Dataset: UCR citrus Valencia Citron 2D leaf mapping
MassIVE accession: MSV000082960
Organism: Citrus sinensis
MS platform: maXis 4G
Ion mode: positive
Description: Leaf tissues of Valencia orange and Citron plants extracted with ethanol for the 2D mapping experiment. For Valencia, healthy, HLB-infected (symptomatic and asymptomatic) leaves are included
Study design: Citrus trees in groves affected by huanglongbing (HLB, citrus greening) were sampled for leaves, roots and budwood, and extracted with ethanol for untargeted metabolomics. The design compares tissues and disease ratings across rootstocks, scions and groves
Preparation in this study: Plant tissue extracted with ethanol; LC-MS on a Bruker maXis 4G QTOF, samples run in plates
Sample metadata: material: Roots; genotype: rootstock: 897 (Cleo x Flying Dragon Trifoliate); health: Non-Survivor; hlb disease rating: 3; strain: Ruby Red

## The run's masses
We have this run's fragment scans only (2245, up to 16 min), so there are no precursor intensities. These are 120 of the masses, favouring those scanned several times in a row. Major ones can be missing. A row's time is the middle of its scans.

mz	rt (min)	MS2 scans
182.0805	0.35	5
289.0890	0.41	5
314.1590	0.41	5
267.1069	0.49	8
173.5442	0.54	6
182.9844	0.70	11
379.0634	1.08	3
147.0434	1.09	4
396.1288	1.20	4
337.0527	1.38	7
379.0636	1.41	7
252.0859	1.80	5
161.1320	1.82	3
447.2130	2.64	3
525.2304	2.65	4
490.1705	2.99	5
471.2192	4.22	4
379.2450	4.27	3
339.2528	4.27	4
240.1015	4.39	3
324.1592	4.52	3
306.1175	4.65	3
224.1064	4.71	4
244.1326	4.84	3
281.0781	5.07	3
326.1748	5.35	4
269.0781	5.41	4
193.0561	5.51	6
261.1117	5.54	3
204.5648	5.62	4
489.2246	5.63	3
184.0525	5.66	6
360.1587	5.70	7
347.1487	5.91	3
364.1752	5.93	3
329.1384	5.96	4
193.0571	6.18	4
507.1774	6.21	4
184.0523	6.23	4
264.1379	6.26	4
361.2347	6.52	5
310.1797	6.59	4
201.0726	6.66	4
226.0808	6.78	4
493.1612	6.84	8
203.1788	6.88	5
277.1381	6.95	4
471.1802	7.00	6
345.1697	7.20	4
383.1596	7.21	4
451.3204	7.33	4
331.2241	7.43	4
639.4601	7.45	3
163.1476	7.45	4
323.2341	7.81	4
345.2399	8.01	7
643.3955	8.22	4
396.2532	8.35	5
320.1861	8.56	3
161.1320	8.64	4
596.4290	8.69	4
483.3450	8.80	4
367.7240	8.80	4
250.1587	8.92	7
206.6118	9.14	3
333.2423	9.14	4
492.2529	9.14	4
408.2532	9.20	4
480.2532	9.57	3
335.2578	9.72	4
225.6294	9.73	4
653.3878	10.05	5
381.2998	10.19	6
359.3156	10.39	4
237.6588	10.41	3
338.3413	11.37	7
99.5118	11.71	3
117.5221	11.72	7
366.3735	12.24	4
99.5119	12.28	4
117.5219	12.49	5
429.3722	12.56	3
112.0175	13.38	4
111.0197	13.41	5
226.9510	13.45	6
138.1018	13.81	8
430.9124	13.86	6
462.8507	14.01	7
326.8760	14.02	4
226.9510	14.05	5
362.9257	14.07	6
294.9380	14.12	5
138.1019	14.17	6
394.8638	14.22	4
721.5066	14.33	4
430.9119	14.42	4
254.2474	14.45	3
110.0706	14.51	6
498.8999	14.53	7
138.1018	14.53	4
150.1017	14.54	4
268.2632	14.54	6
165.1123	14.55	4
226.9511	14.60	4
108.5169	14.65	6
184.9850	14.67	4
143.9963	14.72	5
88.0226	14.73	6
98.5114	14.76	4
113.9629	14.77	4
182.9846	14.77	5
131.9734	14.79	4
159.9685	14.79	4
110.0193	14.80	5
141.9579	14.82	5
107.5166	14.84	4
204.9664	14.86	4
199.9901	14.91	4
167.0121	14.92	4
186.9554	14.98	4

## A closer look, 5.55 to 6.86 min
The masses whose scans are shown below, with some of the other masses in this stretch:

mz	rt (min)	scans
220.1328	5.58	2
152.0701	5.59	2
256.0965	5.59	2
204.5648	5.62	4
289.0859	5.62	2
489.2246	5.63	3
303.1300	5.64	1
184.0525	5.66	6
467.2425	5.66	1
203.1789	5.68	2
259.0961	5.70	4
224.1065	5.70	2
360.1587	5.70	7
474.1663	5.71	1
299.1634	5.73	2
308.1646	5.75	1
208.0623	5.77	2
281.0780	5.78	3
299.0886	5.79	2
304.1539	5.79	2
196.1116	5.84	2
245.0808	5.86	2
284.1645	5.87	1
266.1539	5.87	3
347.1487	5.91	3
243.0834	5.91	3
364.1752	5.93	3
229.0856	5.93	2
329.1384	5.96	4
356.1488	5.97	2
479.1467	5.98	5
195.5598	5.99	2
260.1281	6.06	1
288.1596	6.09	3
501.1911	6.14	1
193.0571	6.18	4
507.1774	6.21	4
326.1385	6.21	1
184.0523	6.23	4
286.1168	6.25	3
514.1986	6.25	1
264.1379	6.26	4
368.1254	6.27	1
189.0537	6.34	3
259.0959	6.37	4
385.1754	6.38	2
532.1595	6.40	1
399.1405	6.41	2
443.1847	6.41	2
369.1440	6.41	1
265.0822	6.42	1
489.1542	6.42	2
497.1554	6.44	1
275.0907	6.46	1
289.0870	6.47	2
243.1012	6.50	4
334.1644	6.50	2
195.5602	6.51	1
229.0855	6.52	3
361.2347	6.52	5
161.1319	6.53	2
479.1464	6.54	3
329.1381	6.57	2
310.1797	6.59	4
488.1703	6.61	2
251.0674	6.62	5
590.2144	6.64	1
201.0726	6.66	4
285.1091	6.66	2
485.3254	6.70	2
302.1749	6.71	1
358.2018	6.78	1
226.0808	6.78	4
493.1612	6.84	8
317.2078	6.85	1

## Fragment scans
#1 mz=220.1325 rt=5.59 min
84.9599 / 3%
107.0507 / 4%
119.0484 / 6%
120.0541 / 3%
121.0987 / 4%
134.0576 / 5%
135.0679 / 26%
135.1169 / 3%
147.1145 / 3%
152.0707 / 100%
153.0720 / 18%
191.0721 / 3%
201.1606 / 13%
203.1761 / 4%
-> Tentative composition C13H18NO2+. This scan alone may not settle the call.

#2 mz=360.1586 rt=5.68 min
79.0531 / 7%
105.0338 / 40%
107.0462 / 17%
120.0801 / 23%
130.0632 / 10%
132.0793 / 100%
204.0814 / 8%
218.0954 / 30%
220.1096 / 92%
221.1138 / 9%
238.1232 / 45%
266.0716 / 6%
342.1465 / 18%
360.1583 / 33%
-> Ion C23H22NO3+, likely [M+H]+ of C23H21NO3; structure open.
Chance of each structure for C23H21NO3 [M+H]+:
(2,3-diphenylmorpholin-2-yl) benzoate, O=C(OC1(c2ccccc2)OCCNC1c1ccccc1)c1ccccc1: 0.18
other: 0.82

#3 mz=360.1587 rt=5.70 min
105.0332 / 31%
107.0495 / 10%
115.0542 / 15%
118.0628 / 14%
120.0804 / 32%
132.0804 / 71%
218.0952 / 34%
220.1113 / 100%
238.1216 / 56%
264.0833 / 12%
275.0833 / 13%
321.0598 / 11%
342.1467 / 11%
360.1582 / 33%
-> Ion C23H22NO3+, likely [M+H]+ of C23H21NO3; structure open.
Chance of each structure for C23H21NO3 [M+H]+:
(2,3-diphenylmorpholin-2-yl) benzoate, O=C(OC1(c2ccccc2)OCCNC1c1ccccc1)c1ccccc1: 0.18
other: 0.82

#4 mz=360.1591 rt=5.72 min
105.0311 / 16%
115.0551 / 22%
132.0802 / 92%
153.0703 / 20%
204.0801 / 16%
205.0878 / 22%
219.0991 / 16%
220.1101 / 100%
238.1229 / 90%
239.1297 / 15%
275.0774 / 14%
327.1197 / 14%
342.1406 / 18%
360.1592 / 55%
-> Ion C23H22NO3+, likely [M+H]+ of C23H21NO3; structure open.
Chance of each structure for C23H21NO3 [M+H]+:
(2,3-diphenylmorpholin-2-yl) benzoate, O=C(OC1(c2ccccc2)OCCNC1c1ccccc1)c1ccccc1: 0.17
other: 0.83

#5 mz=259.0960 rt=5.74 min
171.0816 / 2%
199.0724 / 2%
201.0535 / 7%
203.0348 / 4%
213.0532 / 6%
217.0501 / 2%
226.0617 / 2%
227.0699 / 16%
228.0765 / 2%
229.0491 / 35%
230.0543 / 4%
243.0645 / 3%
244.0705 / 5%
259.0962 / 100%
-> The ion is C15H15O4+.

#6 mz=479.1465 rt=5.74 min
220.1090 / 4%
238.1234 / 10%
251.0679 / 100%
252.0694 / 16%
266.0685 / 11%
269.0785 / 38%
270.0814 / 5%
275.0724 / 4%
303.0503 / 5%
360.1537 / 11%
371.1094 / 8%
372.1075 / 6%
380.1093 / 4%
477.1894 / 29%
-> The ion is C28H24NaO6+.

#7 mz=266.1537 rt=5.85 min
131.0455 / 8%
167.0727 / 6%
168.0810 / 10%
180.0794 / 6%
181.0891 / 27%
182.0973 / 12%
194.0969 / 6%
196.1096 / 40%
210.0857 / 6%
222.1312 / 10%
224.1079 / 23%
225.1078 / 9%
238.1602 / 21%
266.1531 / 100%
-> The ion is C18H20NO+.

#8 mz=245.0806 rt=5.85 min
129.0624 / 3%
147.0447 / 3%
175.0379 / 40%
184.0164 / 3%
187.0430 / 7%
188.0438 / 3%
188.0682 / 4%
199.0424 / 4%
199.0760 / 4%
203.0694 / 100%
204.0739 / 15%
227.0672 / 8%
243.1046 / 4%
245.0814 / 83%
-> The ion is C14H13O4+. Possibly formed in the source.

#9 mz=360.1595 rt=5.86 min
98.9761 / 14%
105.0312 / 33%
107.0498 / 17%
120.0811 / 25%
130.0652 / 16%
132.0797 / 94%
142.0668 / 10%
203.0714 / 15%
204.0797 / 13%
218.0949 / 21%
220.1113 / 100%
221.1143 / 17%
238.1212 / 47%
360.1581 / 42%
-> Ion C23H22NO3+, likely [M+H]+ of C23H21NO3; structure open.
Chance of each structure for C23H21NO3 [M+H]+:
(2,3-diphenylmorpholin-2-yl) benzoate, O=C(OC1(c2ccccc2)OCCNC1c1ccccc1)c1ccccc1: 0.17
other: 0.83

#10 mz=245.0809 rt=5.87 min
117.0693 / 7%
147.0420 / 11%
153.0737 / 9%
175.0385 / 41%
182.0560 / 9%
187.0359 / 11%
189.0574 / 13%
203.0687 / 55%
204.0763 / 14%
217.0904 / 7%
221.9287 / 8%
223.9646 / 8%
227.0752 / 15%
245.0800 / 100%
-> The ion is C14H13O4+. Possibly formed in the source.

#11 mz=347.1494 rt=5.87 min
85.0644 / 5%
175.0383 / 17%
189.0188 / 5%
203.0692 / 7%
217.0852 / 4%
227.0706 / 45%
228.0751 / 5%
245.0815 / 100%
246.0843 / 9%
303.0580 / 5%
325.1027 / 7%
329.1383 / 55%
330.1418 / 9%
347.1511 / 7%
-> Ion C19H23O6+, likely [M+H]+ of C19H22O6; structure open. Class: Coumarins and derivatives.
Chance of each structure for C19H22O6 [M+H]+:
CC(C)CC(=O)OC1C(O)c2c(ccc3ccc(=O)oc23)OC1(C)C: 0.47
CCC(C)C(=O)OC1C(O)c2c(ccc3ccc(=O)oc23)OC1(C)C: 0.08
CC(C)CC(=O)OC1c2c(ccc3ccc(=O)oc23)OC(C)(C)C1O: 0.03
other: 0.42

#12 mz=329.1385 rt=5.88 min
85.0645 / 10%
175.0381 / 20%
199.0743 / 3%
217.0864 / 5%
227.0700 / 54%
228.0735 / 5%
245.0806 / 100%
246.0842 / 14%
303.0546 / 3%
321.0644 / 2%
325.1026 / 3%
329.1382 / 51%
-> Comes out with scan 11, and the two masses fit one molecule, C19H22O6, as [M+H]+ there and [M+H-H2O]+ here. The ion is then C19H21O5+.
Chance of each structure for C19H22O6 [M+H-H2O]+:
CC(C)CC(=O)OC1C(O)c2c(ccc3ccc(=O)oc23)OC1(C)C: 0.13
other: 0.87

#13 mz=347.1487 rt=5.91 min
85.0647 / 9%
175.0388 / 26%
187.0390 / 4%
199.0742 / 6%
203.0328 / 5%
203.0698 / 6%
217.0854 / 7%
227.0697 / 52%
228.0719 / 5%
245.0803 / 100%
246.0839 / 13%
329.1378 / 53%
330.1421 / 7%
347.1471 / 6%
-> The ion is C19H23O6+. Class: Coumarins and derivatives.

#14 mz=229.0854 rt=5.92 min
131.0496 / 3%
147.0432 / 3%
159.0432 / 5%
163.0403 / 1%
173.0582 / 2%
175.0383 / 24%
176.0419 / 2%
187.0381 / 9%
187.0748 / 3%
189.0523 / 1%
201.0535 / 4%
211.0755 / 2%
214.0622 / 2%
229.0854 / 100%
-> The ion is C14H13O3+.

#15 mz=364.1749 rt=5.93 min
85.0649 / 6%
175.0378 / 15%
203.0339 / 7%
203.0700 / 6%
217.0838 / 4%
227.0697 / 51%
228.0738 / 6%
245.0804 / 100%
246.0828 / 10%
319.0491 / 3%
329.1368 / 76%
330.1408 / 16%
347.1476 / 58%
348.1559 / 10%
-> Appears at about the same time as scan 11, and together they fit one molecule, C19H22O6, as [M+H]+ there and [M+NH4]+ here. Tentatively CC(C)CC(=O)OC1C(O)c2c(ccc3ccc(=O)oc23)OC1(C)C or a related isomer (C19H22O6, [M+NH4]+). Class: Coumarins and derivatives.
Chance of each structure for C19H22O6 [M+NH4]+:
CC(C)CC(=O)OC1C(O)c2c(ccc3ccc(=O)oc23)OC1(C)C: 0.34
CC(C)CC(=O)OC1c2c(ccc3ccc(=O)oc23)OC(C)(C)C1O: 0.08
CCC(C)C(=O)OC1C(O)c2c(ccc3ccc(=O)oc23)OC1(C)C: 0.06
CCC(C)C(=O)OC1c2c(ccc3ccc(=O)oc23)OC(C)(C)C1O: 0.03
other: 0.49

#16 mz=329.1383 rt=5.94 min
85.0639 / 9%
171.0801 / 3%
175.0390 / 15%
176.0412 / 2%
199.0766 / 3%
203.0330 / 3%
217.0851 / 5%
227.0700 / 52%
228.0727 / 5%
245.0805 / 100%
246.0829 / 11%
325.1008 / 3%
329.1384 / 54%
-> Appears at about the same time as scan 15, and the two masses fit one molecule, C19H22O6, as [M+NH4]+ there and [M+H-H2O]+ here. The ion is then C19H21O5+.
Chance of each structure for C19H22O6 [M+H-H2O]+:
CC(C)CC(=O)OC1C(O)c2c(ccc3ccc(=O)oc23)OC1(C)C: 0.13
other: 0.87

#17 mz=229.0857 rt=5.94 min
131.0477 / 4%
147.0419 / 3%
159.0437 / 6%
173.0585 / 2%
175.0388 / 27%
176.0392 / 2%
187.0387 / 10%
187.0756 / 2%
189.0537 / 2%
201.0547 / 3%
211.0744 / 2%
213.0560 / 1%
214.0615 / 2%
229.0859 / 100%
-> The ion is C14H13O3+.

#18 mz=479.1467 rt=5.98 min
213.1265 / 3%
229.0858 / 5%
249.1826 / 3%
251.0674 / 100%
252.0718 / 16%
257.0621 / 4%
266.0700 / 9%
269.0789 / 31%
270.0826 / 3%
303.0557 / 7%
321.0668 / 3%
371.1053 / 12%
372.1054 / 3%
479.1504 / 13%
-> The ion is C28H24NaO6+.

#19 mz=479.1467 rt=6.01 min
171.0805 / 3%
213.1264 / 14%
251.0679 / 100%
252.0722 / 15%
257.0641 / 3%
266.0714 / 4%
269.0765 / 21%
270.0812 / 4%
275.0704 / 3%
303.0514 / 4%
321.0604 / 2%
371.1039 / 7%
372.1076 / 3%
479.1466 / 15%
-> The ion is C28H24NaO6+. Class: Coumarins and derivatives.

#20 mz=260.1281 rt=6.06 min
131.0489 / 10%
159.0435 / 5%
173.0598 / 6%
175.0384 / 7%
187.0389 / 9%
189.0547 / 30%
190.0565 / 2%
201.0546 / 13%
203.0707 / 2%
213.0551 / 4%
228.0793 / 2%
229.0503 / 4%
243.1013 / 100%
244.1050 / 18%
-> The ion is C15H18NO3+.

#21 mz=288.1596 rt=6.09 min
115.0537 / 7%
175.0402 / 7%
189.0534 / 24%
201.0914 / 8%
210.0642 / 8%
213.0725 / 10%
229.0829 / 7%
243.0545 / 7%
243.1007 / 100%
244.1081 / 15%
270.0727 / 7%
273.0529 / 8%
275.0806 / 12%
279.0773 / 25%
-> The ion is C17H22NO3+.

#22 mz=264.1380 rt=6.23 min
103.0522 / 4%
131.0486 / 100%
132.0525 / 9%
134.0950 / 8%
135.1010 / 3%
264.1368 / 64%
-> The ion is C18H18NO+.

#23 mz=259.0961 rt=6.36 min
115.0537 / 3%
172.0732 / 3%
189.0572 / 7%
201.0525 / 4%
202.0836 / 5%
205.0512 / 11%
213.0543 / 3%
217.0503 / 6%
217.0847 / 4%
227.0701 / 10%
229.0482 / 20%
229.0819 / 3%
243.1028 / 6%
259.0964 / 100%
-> The ion is C15H15O4+.

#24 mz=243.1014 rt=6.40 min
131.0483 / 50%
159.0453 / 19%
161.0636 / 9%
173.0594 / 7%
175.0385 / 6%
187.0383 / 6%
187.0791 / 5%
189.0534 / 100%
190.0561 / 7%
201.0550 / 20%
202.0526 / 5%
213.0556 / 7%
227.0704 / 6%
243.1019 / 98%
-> The ion is C15H15O3+. Class: Coumarins and derivatives.

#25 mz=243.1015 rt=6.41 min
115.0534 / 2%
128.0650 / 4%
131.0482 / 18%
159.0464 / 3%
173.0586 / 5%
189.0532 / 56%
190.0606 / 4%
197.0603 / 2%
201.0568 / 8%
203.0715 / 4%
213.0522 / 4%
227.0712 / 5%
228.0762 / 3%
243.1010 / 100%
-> The ion is C15H15O3+. Class: Coumarins and derivatives.

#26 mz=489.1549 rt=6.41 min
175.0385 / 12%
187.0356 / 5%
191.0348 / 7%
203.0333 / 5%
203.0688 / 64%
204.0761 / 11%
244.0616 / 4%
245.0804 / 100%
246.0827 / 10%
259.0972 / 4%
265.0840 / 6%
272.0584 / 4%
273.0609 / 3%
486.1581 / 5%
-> The ion is C28H25O8+.

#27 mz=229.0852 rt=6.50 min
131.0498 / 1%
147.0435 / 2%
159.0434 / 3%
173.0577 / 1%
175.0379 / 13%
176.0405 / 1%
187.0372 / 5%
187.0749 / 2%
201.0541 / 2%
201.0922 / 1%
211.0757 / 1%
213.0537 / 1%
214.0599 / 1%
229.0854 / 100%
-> The ion is C14H13O3+. Class: Coumarins and derivatives.

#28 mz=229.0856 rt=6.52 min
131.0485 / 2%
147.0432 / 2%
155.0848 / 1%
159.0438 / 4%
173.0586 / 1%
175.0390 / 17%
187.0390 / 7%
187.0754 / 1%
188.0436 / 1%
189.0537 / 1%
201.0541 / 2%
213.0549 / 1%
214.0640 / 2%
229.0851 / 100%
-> The ion is C14H13O3+. Class: Coumarins and derivatives.

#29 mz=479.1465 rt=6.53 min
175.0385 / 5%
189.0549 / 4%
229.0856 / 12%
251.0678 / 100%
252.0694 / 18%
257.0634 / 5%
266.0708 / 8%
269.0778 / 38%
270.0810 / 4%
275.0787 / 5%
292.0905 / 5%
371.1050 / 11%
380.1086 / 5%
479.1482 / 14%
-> The ion is C28H24NaO6+.

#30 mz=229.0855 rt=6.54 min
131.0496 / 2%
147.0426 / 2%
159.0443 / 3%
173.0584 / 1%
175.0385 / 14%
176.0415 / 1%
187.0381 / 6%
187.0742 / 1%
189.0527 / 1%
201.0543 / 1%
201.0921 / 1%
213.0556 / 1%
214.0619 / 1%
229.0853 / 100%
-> The ion is C14H13O3+. Class: Coumarins and derivatives.

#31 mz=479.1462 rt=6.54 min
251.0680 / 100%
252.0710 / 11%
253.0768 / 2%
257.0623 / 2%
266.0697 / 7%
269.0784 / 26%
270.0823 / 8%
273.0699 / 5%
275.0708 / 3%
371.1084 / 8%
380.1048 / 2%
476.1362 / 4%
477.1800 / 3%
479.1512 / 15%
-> The ion is C28H24NaO6+. Class: Coumarins and derivatives.

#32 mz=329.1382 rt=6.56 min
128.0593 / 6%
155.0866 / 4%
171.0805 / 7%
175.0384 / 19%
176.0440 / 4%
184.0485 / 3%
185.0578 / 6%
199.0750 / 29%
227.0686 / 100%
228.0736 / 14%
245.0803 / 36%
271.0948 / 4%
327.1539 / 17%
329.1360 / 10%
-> The ion is C19H21O5+. Class: Coumarins and derivatives.
Chance of each structure for C19H22O6 [M+H-H2O]+:
CC(C)CC(=O)OC1C(O)c2c(ccc3ccc(=O)oc23)OC1(C)C: 0.08
CC(C)CC(=O)OC1c2c(ccc3ccc(=O)oc23)OC(C)(C)C1O: 0.05
other: 0.87

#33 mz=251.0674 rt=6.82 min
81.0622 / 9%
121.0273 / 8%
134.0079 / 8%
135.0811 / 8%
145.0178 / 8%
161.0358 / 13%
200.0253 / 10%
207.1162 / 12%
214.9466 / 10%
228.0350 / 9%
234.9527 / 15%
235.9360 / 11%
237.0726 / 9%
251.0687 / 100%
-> The ion is C14H12NaO3+. This ion alone may not settle the call.

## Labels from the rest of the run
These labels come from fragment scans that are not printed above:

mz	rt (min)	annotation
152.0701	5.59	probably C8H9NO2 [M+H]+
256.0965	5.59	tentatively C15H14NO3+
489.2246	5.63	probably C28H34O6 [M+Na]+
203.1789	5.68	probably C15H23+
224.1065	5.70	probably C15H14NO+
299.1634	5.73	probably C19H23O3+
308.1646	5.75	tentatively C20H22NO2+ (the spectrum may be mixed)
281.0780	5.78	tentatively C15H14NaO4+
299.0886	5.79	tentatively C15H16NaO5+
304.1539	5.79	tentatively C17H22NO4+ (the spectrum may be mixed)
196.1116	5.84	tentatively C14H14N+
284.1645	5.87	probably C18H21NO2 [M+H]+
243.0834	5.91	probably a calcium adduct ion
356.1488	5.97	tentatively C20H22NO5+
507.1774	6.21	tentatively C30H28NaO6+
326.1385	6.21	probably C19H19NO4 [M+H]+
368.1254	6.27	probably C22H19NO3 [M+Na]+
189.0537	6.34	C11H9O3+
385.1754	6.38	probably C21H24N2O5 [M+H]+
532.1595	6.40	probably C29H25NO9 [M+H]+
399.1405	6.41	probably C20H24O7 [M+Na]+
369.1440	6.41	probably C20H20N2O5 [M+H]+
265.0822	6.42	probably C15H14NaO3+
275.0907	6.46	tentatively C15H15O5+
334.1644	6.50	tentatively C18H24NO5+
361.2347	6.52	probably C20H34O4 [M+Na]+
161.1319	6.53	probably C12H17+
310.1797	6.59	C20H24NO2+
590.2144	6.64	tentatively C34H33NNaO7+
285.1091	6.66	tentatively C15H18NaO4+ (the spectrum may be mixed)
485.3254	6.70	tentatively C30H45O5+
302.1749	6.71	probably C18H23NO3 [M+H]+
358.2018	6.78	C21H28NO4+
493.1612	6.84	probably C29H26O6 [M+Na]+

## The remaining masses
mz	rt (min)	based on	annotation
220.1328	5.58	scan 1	tentatively C13H18NO2+
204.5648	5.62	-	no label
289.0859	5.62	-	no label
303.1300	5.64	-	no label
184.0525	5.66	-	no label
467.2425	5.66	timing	probably [M+H]+ of the molecule that gives 489.2246 (C28H34O6)
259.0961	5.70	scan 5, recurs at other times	C15H15O4+ (perhaps background, or a peak's tail)
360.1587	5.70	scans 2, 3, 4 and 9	probably C23H21NO3 [M+H]+
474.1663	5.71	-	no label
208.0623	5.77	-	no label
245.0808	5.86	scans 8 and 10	C14H13O4+
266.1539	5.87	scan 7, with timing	probably [M+H-H2O]+ of the molecule that gives 284.1645 (C18H21NO2)
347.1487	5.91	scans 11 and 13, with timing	probably [M+H]+ of the molecule that gives 364.1752 (C19H22O6)
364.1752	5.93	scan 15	tentatively CC(C)CC(=O)OC1C(O)c2c(ccc3ccc(=O)oc23)OC1(C)C or an isomer, C19H22O6 [M+NH4]+
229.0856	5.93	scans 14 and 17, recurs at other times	C14H13O3+ (perhaps background, or a peak's tail)
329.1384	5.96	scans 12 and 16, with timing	probably [M+H-H2O]+ of the molecule that gives 364.1752 (C19H22O6)
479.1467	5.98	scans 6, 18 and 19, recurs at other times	C28H24NaO6+ (perhaps background, or a peak's tail)
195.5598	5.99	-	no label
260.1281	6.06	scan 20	C15H18NO3+
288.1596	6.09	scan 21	C17H22NO3+
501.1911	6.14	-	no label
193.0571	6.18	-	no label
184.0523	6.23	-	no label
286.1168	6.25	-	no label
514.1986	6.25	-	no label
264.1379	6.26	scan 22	C18H18NO+
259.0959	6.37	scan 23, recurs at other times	C15H15O4+ (perhaps background, or a peak's tail)
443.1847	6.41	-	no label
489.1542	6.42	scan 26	C28H25O8+
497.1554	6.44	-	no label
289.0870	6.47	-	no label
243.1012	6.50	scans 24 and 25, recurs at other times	C15H15O3+ (perhaps background, or a peak's tail)
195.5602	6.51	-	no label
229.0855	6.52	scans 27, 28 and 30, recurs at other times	C14H13O3+ (perhaps background, or a peak's tail)
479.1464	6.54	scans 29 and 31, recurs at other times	C28H24NaO6+ (perhaps background, or a peak's tail)
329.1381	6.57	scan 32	C19H21O5+
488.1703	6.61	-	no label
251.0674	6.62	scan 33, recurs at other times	probably C14H12NaO3+ (perhaps background, or a peak's tail)
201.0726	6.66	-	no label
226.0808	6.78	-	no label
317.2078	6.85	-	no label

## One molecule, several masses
- At 5.63 min, 2 masses probably come from one molecule, C28H34O6: 489.2246 [M+Na]+ and 467.2425 [M+H]+.
- At 5.87 min, 2 masses probably come from one molecule, C18H21NO2: 284.1645 [M+H]+ and 266.1539 [M+H-H2O]+.
- At 5.93 min, 3 masses probably come from one molecule, tentatively CC(C)CC(=O)OC1C(O)c2c(ccc3ccc(=O)oc23)OC1(C)C or an isomer (C19H22O6): 364.1752 [M+NH4]+, 347.1487 [M+H]+ and 329.1384 [M+H-H2O]+.